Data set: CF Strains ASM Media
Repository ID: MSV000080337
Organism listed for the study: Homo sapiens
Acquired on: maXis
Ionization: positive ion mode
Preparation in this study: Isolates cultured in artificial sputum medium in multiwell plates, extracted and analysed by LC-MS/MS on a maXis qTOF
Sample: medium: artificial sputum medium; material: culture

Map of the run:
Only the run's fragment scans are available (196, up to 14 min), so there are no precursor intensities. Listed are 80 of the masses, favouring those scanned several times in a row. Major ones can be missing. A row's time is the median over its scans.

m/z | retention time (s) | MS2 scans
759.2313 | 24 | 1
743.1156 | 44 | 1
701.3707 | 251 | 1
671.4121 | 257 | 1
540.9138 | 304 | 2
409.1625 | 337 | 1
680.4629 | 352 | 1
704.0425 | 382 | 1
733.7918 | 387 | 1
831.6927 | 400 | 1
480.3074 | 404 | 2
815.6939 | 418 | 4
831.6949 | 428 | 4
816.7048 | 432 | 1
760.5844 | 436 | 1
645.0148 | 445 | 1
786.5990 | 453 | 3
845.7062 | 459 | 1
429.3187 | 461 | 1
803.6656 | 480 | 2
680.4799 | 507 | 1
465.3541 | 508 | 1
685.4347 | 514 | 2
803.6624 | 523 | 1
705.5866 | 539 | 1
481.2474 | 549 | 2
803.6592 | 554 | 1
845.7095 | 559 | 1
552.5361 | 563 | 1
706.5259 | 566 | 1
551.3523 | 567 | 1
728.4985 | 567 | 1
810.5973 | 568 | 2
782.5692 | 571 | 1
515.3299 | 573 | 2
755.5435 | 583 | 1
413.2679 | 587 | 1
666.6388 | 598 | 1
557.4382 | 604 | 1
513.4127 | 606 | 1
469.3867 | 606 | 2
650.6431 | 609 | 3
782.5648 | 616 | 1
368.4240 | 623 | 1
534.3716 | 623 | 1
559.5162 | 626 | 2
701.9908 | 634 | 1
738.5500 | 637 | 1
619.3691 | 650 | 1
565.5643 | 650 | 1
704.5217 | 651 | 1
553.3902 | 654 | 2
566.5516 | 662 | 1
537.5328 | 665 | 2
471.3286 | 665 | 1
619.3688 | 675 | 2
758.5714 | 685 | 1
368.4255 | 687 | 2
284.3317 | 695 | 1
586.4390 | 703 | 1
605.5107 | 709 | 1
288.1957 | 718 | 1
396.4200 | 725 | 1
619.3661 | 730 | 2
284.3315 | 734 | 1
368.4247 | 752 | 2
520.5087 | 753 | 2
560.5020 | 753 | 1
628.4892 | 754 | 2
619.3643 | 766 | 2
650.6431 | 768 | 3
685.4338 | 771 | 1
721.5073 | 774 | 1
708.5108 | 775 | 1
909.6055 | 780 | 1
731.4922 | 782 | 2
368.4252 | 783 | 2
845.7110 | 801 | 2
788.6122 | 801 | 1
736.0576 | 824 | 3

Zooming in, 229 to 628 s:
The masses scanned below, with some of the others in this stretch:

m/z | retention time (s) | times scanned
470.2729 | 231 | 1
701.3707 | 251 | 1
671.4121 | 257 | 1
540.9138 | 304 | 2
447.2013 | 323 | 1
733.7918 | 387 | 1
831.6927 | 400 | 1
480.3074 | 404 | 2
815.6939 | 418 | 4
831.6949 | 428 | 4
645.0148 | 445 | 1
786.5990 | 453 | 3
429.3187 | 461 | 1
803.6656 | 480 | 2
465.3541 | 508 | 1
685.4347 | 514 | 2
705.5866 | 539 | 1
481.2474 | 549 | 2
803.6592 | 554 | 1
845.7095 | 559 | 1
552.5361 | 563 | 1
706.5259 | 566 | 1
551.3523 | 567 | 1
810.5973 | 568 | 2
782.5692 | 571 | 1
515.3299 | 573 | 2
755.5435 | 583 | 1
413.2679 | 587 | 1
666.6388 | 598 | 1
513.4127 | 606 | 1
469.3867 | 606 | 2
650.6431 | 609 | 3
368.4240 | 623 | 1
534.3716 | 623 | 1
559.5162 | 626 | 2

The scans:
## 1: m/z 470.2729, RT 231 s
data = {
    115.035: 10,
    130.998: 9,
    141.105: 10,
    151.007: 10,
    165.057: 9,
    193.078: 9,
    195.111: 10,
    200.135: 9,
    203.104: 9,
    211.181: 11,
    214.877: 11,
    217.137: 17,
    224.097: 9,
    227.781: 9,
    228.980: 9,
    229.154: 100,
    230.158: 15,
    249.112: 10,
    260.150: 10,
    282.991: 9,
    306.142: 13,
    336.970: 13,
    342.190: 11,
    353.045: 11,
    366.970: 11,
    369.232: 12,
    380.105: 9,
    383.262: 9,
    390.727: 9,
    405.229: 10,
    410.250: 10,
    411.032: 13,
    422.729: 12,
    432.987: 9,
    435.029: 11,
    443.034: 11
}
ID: Precursor loses C2H4O2 to 410.250.

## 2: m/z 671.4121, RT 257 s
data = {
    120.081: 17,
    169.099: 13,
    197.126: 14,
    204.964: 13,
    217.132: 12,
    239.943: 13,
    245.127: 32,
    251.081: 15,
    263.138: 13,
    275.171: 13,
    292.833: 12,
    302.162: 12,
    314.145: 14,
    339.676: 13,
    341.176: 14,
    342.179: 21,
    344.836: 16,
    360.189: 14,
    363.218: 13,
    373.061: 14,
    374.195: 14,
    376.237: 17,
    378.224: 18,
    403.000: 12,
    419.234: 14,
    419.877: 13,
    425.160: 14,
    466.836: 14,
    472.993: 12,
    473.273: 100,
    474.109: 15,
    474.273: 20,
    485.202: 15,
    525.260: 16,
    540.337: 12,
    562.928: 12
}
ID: Best ion formula, uncertain: C35H55N6O7+. This scan alone may not settle the call.
Structure candidates, most likely first:
10% CC(C)CC(NC(=O)C(Cc1ccccc1)NC(=O)C1CCCN1C(=O)C1CCCN1C(=O)C(NC(=O)C(N)C(C)C)C(C)C)C(=O)O as [M+H]+
3% CCC(C)C(NC(=O)C(CC(C)C)NC(=O)C(Cc1ccc(O)cc1)NC(=O)C(NC(=O)C(N)Cc1ccccc1)C(C)C)C(=O)O as [M+NH4]+
87% other

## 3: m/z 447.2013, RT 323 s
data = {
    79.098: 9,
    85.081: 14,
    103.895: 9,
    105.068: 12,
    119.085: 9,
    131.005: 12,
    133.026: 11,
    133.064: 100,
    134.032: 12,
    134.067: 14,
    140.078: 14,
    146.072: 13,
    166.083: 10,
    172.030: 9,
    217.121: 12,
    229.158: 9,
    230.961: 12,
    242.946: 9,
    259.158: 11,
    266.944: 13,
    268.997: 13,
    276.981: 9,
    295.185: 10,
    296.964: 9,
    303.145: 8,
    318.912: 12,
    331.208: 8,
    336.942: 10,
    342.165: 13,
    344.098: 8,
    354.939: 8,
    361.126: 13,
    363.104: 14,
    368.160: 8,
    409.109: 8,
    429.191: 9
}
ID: Best ion formula, uncertain: C24H31O8+.

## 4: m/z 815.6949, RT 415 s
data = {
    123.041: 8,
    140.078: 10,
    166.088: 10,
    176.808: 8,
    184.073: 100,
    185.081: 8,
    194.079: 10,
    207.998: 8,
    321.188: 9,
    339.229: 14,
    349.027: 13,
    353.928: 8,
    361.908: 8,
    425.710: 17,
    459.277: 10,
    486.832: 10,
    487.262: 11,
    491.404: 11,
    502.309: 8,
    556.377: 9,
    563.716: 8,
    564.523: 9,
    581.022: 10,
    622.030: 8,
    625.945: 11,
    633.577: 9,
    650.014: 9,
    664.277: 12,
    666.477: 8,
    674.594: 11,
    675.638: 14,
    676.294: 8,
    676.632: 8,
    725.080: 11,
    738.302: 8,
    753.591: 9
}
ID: Tentatively the lipid SM 42:1;O2 (C47H95N2O6P, [M+H]+). This scan alone may not settle the call.

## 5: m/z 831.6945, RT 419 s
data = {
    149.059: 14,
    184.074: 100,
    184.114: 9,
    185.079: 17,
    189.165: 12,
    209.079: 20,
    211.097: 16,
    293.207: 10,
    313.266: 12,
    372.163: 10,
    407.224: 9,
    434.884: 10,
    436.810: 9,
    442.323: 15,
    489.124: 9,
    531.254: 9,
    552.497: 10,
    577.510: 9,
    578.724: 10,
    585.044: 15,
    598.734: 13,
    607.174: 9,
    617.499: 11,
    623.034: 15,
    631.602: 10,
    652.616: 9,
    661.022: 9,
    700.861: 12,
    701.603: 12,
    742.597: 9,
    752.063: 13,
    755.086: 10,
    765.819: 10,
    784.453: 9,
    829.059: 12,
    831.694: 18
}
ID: Tentatively the lipid SM 42:0;O4 (C47H97N2O8P, [M+H-H2O]+).

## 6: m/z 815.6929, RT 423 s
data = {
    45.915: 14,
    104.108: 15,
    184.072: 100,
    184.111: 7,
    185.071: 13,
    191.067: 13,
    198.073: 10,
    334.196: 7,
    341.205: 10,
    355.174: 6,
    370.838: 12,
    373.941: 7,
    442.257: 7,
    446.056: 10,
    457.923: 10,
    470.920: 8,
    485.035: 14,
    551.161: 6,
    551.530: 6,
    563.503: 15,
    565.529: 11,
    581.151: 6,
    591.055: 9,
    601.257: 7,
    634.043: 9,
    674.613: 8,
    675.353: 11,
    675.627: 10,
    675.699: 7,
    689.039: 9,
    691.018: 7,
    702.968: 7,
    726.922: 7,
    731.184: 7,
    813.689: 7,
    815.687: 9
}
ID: Tentatively the lipid SM 42:1;O2 (C47H95N2O6P, [M+H]+). This scan alone may not settle the call.

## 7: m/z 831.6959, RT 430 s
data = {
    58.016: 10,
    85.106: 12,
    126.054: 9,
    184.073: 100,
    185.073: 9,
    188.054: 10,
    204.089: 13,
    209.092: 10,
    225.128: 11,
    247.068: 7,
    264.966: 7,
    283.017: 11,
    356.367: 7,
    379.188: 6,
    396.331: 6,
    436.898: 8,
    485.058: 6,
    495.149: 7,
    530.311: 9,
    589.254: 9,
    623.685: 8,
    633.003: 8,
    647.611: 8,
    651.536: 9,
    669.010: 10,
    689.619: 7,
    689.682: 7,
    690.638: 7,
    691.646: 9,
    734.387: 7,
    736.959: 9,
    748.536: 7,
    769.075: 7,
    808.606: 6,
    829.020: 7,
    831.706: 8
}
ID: Tentatively the lipid SM 42:0;O4 (C47H97N2O8P, [M+H-H2O]+).

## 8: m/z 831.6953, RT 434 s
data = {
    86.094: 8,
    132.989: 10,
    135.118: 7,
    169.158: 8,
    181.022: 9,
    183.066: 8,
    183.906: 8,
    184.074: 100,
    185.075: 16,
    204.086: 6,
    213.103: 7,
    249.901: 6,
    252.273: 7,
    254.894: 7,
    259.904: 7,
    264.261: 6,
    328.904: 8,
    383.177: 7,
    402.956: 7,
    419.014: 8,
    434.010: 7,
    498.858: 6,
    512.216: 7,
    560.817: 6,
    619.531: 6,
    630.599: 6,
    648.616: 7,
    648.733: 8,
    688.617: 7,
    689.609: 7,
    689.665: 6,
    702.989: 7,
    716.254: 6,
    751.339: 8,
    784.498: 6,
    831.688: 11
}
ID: Best ion formula, uncertain: C47H96N2O7P+.

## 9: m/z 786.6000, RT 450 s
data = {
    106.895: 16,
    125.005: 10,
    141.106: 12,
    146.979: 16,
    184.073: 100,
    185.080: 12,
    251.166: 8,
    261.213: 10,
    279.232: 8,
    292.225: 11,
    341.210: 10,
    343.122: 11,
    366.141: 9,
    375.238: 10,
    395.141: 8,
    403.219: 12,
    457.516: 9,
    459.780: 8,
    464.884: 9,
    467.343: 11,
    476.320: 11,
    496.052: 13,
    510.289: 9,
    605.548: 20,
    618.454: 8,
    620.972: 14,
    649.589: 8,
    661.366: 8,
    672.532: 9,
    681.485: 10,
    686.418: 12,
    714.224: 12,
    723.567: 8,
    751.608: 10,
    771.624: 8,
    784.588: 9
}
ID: Best ion formula, uncertain: C44H85NO8P+. Likely class: Glycerophospholipids.

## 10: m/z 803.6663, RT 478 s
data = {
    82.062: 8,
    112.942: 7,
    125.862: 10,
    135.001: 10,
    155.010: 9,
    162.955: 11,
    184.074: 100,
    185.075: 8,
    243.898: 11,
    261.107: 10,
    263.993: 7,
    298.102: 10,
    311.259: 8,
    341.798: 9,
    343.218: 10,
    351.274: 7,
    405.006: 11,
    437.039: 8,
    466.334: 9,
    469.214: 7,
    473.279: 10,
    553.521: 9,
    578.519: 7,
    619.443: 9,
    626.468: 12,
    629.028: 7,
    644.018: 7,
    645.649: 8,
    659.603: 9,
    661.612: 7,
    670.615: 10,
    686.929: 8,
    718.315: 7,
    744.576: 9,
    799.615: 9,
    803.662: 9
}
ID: Tentatively the lipid SM 40:0;O4 (C45H93N2O8P, [M+H-H2O]+).

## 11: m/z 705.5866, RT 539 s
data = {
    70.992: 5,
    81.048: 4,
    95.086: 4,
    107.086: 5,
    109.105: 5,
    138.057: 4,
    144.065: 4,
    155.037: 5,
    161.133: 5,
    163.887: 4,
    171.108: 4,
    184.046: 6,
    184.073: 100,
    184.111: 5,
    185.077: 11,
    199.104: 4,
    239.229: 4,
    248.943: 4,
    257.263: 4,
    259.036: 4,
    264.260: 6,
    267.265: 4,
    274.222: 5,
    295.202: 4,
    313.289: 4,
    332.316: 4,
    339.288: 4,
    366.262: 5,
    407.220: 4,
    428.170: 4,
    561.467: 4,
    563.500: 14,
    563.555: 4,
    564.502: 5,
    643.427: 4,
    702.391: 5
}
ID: Probably SM 34:0;O2, C39H81N2O6P, as [M+H]+.

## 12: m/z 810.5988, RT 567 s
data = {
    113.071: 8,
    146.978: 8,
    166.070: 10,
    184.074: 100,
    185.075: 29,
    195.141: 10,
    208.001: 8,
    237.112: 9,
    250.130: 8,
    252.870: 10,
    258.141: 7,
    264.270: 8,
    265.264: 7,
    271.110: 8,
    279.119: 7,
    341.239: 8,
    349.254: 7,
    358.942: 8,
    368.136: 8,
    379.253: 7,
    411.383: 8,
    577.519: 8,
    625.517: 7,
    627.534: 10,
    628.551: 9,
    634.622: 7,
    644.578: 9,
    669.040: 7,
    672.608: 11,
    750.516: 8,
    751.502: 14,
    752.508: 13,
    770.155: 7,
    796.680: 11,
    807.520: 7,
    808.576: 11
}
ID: Probably PC 38:4, C46H84NO8P, as [M+H]+.

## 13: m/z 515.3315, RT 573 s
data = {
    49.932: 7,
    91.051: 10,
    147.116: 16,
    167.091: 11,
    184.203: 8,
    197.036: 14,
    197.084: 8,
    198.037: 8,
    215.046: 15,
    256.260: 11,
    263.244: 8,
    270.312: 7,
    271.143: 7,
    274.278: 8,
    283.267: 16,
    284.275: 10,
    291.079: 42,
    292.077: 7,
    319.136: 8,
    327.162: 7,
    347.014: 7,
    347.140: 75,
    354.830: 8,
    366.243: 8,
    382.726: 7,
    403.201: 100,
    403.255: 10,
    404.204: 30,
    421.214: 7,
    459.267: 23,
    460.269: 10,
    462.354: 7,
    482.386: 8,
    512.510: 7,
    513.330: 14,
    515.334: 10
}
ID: Precursor loses C4H8 to 459.267. Ion C31H48O4P+, likely [M+H]+ of C31H47O4P; structure open.
Structure candidates for C31H47O4P [M+H]+, most likely first:
6% CC(=O)CP(=O)(Oc1ccc(C(C)(C)C)cc1C(C)(C)C)Oc1ccc(C(C)(C)C)cc1C(C)(C)C (in silico)
6% CC(C)(C)c1cc2c(c(C(C)(C)C)c1)OP(=O)(O)Oc1c(cc(C(C)(C)C)cc1C(C)(C)C)CCC2
88% other

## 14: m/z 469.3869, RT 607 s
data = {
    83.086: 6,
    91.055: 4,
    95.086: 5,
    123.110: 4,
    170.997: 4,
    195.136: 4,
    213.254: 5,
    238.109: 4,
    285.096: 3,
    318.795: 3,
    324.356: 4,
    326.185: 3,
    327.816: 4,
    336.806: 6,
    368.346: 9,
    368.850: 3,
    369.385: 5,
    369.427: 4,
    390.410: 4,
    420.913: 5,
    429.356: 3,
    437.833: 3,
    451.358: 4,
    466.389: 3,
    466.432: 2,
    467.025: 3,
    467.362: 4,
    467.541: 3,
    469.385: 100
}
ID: Low-mass fragments fit 95.086 C7H11+, 91.055 C7H7+, 83.086 C6H11+. Commonly read as 91.055 (benzyl or tropylium), though other structures fit.

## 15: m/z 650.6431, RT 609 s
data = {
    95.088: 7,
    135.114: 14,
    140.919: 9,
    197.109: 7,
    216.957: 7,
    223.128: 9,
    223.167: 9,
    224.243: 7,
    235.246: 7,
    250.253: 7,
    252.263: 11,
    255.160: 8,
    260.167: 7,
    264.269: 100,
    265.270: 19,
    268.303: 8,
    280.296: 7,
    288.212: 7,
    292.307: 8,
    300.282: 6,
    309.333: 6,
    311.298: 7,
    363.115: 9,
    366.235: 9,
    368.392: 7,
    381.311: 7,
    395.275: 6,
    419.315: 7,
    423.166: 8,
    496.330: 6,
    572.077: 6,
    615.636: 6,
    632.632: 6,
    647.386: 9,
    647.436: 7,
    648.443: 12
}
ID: Ion C42H84NO3+, likely [M+H]+ of C42H83NO3; structure open. Likely class: Sphingolipids.

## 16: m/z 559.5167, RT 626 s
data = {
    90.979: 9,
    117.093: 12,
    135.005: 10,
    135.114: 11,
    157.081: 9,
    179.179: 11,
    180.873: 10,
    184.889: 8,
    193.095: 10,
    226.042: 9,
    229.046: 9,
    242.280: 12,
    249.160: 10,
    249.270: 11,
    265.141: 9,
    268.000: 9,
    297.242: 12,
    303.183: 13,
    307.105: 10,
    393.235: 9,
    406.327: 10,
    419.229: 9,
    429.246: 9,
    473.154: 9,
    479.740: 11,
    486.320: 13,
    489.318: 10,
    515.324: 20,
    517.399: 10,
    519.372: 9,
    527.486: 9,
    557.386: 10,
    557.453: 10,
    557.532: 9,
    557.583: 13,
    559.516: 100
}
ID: Best ion formula, uncertain: C34H68N2NaO2+. Another ion of the same compound would help confirm this.

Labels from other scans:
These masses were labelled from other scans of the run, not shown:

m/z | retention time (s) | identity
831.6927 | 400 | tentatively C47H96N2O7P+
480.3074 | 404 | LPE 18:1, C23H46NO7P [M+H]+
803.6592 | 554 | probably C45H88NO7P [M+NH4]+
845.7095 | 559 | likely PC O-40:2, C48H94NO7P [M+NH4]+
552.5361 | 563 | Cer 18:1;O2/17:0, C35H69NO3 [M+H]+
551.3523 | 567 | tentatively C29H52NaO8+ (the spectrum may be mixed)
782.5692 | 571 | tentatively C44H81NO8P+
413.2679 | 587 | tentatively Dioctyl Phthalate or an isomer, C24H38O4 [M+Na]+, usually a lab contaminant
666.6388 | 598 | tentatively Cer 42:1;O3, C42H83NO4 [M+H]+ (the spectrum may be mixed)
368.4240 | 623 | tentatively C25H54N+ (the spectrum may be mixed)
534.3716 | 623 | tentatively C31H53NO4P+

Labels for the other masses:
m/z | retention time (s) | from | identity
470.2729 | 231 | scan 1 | unknown
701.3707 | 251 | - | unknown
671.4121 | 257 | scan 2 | tentatively C35H55N6O7+
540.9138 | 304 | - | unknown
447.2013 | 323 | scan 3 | tentatively C24H31O8+
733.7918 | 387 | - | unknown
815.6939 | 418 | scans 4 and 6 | tentatively SM 42:1;O2, C47H95N2O6P [M+H]+
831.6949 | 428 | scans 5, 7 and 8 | tentatively SM 42:0;O4, C47H97N2O8P [M+H-H2O]+
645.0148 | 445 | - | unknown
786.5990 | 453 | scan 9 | tentatively C44H85NO8P+
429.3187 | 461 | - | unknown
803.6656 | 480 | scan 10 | tentatively SM 40:0;O4, C45H93N2O8P [M+H-H2O]+
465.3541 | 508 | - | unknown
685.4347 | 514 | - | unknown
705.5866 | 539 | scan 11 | likely SM 34:0;O2, C39H81N2O6P [M+H]+
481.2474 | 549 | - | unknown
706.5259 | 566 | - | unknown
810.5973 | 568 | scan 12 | likely PC 38:4, C46H84NO8P [M+H]+
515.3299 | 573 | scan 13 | probably C31H47O4P [M+H]+
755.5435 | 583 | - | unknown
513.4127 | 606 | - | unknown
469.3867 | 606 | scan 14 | unknown
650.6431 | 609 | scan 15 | probably C42H83NO3 [M+H]+
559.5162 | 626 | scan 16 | tentatively C34H68N2NaO2+